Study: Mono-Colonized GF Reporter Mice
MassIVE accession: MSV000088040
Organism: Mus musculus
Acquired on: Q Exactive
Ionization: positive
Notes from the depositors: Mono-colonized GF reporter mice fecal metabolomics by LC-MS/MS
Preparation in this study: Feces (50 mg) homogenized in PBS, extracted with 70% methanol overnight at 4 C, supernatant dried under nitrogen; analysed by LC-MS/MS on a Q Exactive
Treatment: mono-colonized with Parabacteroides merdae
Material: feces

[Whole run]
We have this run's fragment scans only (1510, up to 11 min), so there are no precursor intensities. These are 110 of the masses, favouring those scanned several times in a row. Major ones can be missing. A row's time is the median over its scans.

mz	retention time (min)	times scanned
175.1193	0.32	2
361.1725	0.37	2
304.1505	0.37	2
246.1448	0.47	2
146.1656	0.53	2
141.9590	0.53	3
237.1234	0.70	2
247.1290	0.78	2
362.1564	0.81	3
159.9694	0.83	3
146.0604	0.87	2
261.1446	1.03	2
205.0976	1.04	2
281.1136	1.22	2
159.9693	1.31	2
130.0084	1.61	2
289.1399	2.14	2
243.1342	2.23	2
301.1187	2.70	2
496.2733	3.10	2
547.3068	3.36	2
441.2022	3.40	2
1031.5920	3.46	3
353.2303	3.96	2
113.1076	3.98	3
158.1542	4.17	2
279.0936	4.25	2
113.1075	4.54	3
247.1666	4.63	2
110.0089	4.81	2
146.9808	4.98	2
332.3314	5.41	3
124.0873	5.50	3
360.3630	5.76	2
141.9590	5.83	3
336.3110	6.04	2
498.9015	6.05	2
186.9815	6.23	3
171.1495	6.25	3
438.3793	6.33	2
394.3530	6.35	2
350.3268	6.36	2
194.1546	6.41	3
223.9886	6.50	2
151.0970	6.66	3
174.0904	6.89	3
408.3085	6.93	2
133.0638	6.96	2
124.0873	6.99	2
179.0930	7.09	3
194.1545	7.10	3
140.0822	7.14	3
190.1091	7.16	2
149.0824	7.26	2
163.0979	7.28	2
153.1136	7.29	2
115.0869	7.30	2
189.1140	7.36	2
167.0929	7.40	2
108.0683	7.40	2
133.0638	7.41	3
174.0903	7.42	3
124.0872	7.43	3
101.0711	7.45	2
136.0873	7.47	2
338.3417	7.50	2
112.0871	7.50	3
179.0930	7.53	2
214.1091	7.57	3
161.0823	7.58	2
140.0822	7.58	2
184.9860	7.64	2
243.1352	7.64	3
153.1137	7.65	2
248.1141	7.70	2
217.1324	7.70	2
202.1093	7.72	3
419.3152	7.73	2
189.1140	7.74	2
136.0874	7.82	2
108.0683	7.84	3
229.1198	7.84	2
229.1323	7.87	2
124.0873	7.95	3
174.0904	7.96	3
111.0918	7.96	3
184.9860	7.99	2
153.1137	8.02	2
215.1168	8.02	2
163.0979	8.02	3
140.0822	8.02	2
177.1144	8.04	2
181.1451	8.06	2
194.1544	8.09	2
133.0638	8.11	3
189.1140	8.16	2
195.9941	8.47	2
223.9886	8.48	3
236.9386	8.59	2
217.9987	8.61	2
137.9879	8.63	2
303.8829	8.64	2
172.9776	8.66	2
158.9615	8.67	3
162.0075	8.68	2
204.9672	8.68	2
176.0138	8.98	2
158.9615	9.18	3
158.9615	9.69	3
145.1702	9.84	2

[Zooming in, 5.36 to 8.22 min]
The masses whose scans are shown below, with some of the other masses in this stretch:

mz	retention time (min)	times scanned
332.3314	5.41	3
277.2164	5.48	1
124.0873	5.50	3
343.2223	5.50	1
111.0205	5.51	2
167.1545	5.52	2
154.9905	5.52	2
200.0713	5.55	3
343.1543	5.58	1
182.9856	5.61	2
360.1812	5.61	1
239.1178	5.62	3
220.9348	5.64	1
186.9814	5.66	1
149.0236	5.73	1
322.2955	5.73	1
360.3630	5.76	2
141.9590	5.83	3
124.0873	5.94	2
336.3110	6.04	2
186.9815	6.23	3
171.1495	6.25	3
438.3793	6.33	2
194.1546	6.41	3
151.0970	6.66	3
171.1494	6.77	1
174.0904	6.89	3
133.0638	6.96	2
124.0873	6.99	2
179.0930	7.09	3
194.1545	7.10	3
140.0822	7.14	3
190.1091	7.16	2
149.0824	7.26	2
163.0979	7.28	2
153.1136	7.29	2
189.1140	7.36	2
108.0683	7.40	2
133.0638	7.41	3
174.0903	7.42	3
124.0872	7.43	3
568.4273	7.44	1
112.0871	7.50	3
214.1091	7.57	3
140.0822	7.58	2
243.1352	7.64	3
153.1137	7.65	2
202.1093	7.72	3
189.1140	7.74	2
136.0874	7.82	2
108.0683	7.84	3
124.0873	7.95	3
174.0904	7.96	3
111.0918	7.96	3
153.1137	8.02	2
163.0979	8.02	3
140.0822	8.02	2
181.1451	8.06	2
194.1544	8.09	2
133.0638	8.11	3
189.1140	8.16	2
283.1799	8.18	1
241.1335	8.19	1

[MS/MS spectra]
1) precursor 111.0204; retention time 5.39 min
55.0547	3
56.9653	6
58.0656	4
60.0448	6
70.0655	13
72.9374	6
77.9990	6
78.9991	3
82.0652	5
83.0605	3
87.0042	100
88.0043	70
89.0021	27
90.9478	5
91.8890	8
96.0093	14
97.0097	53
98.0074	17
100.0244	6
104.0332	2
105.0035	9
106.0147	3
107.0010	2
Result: No formula scored well. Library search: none.

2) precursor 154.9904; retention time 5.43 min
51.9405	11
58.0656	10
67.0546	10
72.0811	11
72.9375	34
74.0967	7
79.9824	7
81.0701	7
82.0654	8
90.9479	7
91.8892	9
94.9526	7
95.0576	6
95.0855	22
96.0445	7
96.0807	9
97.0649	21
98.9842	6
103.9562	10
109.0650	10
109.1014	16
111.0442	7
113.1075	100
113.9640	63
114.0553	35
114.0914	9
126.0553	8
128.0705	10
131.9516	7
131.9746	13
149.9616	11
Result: Likely iron adduct ion: FeC4H7N2O+. This scan alone may not settle the call. (p = 0.92)

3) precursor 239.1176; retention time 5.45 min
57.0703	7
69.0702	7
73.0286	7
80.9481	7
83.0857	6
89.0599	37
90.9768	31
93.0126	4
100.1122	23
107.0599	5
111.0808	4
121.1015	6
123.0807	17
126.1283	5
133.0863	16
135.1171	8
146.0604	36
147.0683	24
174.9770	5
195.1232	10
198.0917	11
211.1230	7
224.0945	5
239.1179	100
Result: Best ion formula, uncertain: C15H15N2O+. This spectrum alone may not be enough to confirm it.

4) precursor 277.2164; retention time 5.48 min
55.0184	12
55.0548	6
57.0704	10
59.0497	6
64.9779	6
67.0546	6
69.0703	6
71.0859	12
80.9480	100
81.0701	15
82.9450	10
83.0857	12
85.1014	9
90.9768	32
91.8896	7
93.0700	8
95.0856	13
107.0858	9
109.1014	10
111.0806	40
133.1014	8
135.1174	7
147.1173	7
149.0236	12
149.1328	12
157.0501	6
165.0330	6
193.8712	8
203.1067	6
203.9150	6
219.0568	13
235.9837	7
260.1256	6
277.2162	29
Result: Ion formula C18H29O2+; adduct and structure open. This scan alone may not settle the call. Some main peaks are unassigned, so the spectrum may be mixed.

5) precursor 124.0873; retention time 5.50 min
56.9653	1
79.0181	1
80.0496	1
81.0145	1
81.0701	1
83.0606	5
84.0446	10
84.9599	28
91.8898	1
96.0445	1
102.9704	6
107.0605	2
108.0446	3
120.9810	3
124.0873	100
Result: Best ion formula, uncertain: C6H10N3+. May be an in-source fragment.

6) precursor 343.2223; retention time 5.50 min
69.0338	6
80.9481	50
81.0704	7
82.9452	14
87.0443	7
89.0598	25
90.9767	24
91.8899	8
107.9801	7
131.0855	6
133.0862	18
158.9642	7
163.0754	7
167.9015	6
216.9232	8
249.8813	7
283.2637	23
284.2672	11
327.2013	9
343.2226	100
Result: By mass alone: 133.0862 C6H13O3+, 131.0855 C10H11+, 89.0598 C4H9O2+, 87.0443 C4H7O2+, 81.0704 C6H9+, 69.0338 C4H5O+. No formula scored well. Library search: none.

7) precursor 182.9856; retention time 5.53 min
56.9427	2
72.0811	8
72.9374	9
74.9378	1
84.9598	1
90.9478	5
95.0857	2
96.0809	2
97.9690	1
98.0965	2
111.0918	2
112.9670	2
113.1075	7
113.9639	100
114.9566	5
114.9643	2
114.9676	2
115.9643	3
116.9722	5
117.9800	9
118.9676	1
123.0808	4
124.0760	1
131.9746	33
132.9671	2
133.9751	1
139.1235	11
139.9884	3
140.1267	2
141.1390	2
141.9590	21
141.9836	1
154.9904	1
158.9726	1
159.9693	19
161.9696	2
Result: Reads as inorganic or metal-containing ion. (p = 0.80)

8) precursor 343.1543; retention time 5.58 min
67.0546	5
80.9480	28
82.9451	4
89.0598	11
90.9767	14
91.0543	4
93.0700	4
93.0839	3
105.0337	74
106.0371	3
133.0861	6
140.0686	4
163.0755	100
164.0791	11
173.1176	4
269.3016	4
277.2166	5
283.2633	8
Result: Tentatively Di(propylene glycol) dibenzoate, CC(COCC(C)OC(=O)c1ccccc1)OC(=O)c1ccccc1 (C20H22O5, [M+H]+). (p = 0.58).
Peak formulas, by exact mass: 67.0546: C5H7+; 91.0543: C7H7+; 105.0337: C7H5O+; 163.0755: C10H11O2+
Candidates for C20H22O5 [M+H]+, with the chance of each: 0.58 Di(propylene glycol) dibenzoate, CC(COCC(C)OC(=O)c1ccccc1)OC(=O)c1ccccc1; 0.11 2-(2-benzoyloxypropoxy)propyl benzoate, CC(COC(=O)c1ccccc1)OCC(C)OC(=O)c1ccccc1; 0.10 3-(3-benzoyloxypropoxy)propyl benzoate, O=C(OCCCOCCCOC(=O)c1ccccc1)c1ccccc1; 0.09 2-(1-benzoyloxypropan-2-yloxy)propyl benzoate, CC(COC(=O)c1ccccc1)OC(C)COC(=O)c1ccccc1; 0.12 something else

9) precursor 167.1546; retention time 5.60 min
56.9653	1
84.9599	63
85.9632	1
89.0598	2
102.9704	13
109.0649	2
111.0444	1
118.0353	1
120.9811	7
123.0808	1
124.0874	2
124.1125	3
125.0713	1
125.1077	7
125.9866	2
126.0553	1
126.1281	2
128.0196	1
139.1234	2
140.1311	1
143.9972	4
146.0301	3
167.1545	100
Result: Best ion formula, uncertain: C10H19N2+. This spectrum alone may not be enough to confirm it.

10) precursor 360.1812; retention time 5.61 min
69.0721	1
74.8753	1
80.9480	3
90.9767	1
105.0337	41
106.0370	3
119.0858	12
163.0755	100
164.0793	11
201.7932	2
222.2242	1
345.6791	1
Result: Comes out with scan 8, and the two masses fit one molecule, C20H22O5, as [M+H]+ there and [M+NH4]+ here. Tentatively Di(propylene glycol) dibenzoate, CC(COCC(C)OC(=O)c1ccccc1)OC(=O)c1ccccc1 (C20H22O5, [M+NH4]+). (p = 0.62).
Peak formulas, by exact mass: 105.0337: C7H5O+; 119.0858: C9H11+; 163.0755: C10H11O2+
Candidates for C20H22O5 [M+NH4]+, with the chance of each: 0.62 Di(propylene glycol) dibenzoate, CC(COCC(C)OC(=O)c1ccccc1)OC(=O)c1ccccc1; 0.14 2-(2-benzoyloxypropoxy)propyl benzoate, CC(COC(=O)c1ccccc1)OCC(C)OC(=O)c1ccccc1; 0.06 2-(1-benzoyloxypropan-2-yloxy)propyl benzoate, CC(COC(=O)c1ccccc1)OC(C)COC(=O)c1ccccc1; 0.04 3-(3-benzoyloxypropoxy)propyl benzoate, O=C(OCCCOCCCOC(=O)c1ccccc1)c1ccccc1; 0.14 something else

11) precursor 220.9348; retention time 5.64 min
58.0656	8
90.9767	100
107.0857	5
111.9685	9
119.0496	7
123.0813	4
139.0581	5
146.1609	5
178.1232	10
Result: Reads as inorganic or metal-containing ion. This scan alone may not settle the call. (p = 0.78)

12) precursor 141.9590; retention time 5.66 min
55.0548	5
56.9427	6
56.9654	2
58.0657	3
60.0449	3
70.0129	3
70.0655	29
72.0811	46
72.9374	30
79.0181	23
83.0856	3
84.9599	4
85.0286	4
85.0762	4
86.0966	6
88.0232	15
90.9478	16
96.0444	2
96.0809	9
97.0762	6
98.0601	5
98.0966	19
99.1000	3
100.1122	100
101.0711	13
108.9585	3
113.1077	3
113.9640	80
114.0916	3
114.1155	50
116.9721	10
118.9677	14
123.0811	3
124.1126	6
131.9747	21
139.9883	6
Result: Precursor loses CO to 113.9640. No formula scored well. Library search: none.

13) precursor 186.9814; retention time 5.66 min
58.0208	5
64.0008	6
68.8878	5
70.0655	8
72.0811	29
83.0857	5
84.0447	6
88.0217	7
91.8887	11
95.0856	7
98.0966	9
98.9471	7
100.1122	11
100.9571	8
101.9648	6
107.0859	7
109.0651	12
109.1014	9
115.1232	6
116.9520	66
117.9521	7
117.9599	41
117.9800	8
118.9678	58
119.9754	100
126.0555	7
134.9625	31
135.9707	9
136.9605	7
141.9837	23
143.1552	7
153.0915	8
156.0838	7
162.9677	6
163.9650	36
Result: Reads as inorganic or metal-containing ion. (p = 0.80)

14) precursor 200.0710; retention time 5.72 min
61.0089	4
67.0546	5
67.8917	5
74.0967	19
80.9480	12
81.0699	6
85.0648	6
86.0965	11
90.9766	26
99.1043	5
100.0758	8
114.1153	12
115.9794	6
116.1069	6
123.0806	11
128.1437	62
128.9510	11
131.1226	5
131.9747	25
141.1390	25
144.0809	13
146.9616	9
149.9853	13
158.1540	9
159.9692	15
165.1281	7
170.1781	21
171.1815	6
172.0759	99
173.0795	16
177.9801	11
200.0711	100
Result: Best ion formula, uncertain: C12H10NO2+. This spectrum alone may not be enough to confirm it. Some main peaks are unassigned, so the spectrum may be mixed.

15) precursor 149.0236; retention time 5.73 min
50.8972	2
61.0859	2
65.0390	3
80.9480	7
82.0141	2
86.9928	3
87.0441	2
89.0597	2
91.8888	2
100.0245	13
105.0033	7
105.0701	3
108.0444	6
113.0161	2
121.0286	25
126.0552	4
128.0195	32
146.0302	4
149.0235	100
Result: Ion formula C8H5O3+; adduct and structure open. This scan alone may not settle the call.

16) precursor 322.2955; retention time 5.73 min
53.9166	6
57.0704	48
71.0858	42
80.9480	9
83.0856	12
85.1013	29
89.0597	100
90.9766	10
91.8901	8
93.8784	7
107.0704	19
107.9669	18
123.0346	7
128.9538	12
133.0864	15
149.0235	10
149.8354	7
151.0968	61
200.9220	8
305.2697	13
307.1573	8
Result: Likely 2-[2-(2-undecoxyethoxy)ethoxy]ethanol, CCCCCCCCCCCOCCOCCOCCO or a close isomer (C17H36O4, [M+NH4]+). (p = 0.70).
Peak formulas, by exact mass: 57.0704: C4H9+; 71.0858: C5H11+; 83.0856: C6H11+; 85.1013: C6H13+; 107.0704: C4H11O3+; 151.0968: C6H15O4+; 305.2697: C17H37O4+

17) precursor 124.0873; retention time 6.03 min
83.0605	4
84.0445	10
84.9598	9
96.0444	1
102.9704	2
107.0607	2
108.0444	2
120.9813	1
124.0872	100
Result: Best ion formula, uncertain: C6H10N3+. This spectrum alone may not be enough to confirm it.

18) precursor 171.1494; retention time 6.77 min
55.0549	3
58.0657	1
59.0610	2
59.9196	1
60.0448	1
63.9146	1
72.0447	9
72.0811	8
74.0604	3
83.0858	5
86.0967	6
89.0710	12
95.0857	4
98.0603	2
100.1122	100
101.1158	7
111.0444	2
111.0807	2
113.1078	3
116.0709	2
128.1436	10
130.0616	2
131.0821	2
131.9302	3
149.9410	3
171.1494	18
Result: Ion C9H19N2O+, likely [M+H]+ of C9H18N2O; structure open. (p = 0.88).
Peak formulas, by exact mass: 72.0447: C3H6NO+; 72.0811: C4H10N+; 83.0858: C6H11+; 86.0967: C5H12N+; 89.0710: C3H9N2O+; 95.0857: C7H11+; 100.1122: C6H14N+; 128.1436: C8H18N+; 171.1494: C9H19N2O+ precursor
Candidates for C9H18N2O [M+H]+, with the chance of each: 0.21 2-amino-N-cyclohexylpropanamide, CC(N)C(=O)NC1CCCCC1; 0.79 something else

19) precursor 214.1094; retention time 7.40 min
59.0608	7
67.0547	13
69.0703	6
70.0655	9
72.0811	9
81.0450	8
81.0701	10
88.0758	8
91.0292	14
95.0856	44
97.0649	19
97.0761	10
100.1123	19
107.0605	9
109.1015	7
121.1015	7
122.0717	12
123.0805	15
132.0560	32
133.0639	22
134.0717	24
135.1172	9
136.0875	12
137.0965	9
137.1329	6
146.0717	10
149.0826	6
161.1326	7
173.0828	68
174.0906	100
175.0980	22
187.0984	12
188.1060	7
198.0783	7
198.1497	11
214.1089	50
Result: Best ion formula, uncertain: C11H12N5+. (p = 0.57).
Peak formulas, by exact mass: 59.0608: C2H7N2+; 67.0547: C5H7+; 69.0703: C5H9+; 70.0655: C4H8N+; 81.0450: C4H5N2+; 81.0701: C6H9+; 91.0292: C5H3N2+; 97.0761: C5H9N2+; 107.0605: C6H7N2+; 122.0717: C6H8N3+; 132.0560: C7H6N3+; 133.0639: C7H7N3+•; 134.0717: C7H8N3+; 136.0875: C7H10N3+; 146.0717: C8H8N3+; 149.0826: C7H9N4+; 173.0828: C9H9N4+; 174.0906: C9H10N4+•; 175.0980: C9H11N4+; 187.0984: C10H11N4+; 198.0783: C10H8N5+; 214.1089: C11H12N5+ precursor

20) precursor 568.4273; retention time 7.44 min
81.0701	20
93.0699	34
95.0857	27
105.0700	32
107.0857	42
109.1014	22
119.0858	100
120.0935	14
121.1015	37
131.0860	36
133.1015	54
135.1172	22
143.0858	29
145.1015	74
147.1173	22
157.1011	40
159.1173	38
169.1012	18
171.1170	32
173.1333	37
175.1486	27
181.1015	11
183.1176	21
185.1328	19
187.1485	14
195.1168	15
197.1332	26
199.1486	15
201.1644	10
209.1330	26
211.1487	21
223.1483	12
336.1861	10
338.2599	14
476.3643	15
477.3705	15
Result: By mass alone: 173.1333 C13H17+, 171.1170 C13H15+, 169.1012 C13H13+, 159.1173 C12H15+, 157.1011 C12H13+, 147.1173 C11H15+, 145.1015 C11H13+, 143.0858 C11H11+, 135.1172 C10H15+, 133.1015 C10H13+, 131.0860 C10H11+, 121.1015 C9H13+, 119.0858 C9H11+, 109.1014 C8H13+, 107.0857 C8H11+, 105.0700 C8H9+, 95.0857 C7H11+, 93.0699 C7H9+, 81.0701 C6H9+. Formula candidates: C38H54N3O+, score 0.28. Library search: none.

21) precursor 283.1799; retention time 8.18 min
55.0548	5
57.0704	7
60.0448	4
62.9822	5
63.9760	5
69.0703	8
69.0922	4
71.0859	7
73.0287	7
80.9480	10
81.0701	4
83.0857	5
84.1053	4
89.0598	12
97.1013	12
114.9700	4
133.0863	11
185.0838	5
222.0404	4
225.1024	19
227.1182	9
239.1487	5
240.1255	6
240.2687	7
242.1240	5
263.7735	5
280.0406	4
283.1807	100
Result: Precursor loses C4H8 to 227.1182. By mass alone: 133.0863 C6H13O3+, 97.1013 C7H13+, 89.0598 C4H9O2+, 83.0857 C6H11+, 81.0701 C6H9+, 73.0287 C3H5O2+, 71.0859 C5H11+, 69.0703 C5H9+, 60.0448 C2H6NO+, 57.0704 C4H9+, 55.0548 C4H7+. Formula candidates: C10H27N4O3S+, score 0.10. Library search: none.

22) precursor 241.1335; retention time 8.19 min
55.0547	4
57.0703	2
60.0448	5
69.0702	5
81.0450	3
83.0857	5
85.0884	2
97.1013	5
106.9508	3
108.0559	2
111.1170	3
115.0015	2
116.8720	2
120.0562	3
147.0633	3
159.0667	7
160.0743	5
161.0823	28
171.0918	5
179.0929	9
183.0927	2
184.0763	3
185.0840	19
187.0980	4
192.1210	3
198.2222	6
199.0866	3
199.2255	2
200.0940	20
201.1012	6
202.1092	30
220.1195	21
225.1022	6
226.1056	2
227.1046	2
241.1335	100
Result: Precursor loses C3H6 to 199.0866. By mass alone: 171.0918 C11H11N2+, 111.1170 C8H15+, 97.1013 C7H13+, 83.0857 C6H11+, 81.0450 C4H5N2+, 69.0702 C5H9+, 60.0448 C2H6NO+, 57.0703 C4H9+, 55.0547 C4H7+. No formula scored well. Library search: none.

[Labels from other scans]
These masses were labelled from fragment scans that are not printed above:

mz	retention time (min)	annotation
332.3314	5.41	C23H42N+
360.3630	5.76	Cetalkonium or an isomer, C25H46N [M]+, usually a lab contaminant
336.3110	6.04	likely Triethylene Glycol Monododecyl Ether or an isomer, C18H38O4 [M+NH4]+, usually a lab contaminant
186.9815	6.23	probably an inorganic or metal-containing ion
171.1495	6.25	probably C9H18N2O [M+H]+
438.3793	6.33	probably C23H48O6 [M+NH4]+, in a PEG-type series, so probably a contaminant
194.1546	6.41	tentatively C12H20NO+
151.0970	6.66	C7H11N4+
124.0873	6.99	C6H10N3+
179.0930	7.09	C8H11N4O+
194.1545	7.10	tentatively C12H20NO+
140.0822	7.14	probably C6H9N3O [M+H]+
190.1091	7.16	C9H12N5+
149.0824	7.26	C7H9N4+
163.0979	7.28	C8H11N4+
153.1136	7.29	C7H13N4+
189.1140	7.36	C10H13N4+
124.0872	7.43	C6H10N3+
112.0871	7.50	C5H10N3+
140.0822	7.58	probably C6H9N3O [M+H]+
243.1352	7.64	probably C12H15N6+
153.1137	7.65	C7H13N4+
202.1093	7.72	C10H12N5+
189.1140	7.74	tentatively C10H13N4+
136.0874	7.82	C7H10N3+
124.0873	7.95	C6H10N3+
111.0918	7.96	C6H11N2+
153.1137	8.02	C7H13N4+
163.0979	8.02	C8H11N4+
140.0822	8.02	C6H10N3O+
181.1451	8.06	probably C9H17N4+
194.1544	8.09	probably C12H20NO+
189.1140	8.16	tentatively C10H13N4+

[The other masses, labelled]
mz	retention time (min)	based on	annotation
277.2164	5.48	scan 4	probably C18H29O2+ (the spectrum may be mixed)
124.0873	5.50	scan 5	tentatively C6H10N3+
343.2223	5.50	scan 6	unlabelled
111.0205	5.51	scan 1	unlabelled
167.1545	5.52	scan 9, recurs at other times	tentatively C10H19N2+ (perhaps background, or a peak's tail)
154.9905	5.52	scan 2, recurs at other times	probably an iron adduct ion (perhaps background, or a peak's tail)
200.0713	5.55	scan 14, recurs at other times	tentatively C12H10NO2+ (the spectrum may be mixed) (perhaps background, or a peak's tail)
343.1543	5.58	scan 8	tentatively Di(propylene glycol) dibenzoate, C20H22O5 [M+H]+, usually a lab contaminant
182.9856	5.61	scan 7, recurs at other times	probably an inorganic or metal-containing ion (perhaps background, or a peak's tail)
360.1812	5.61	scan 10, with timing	probably [M+NH4]+ of the molecule that gives 343.1543 (tentatively Di(propylene glycol) dibenzoate), usually a lab contaminant
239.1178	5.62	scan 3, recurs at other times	tentatively C15H15N2O+ (perhaps background, or a peak's tail)
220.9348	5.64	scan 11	probably an inorganic or metal-containing ion
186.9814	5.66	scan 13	probably an inorganic or metal-containing ion
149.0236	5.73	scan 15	probably C8H5O3+
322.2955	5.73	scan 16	likely 2-[2-(2-undecoxyethoxy)ethoxy]ethanol or an isomer, C17H36O4 [M+NH4]+, usually a lab contaminant
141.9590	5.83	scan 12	unlabelled
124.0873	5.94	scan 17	tentatively C6H10N3+
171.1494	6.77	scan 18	probably C9H18N2O [M+H]+
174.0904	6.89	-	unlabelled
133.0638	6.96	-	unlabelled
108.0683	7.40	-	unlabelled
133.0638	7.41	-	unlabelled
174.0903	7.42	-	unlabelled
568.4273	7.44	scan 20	unlabelled
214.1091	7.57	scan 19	tentatively C11H12N5+
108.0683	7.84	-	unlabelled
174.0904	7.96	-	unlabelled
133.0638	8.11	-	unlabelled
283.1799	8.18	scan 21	unlabelled
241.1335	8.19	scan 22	unlabelled

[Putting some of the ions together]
- At 5.58 min, 2 masses probably come from one molecule, tentatively Di(propylene glycol) dibenzoate (C20H22O5), usually a lab contaminant: 343.1543 [M+H]+ and 360.1812 [M+NH4]+.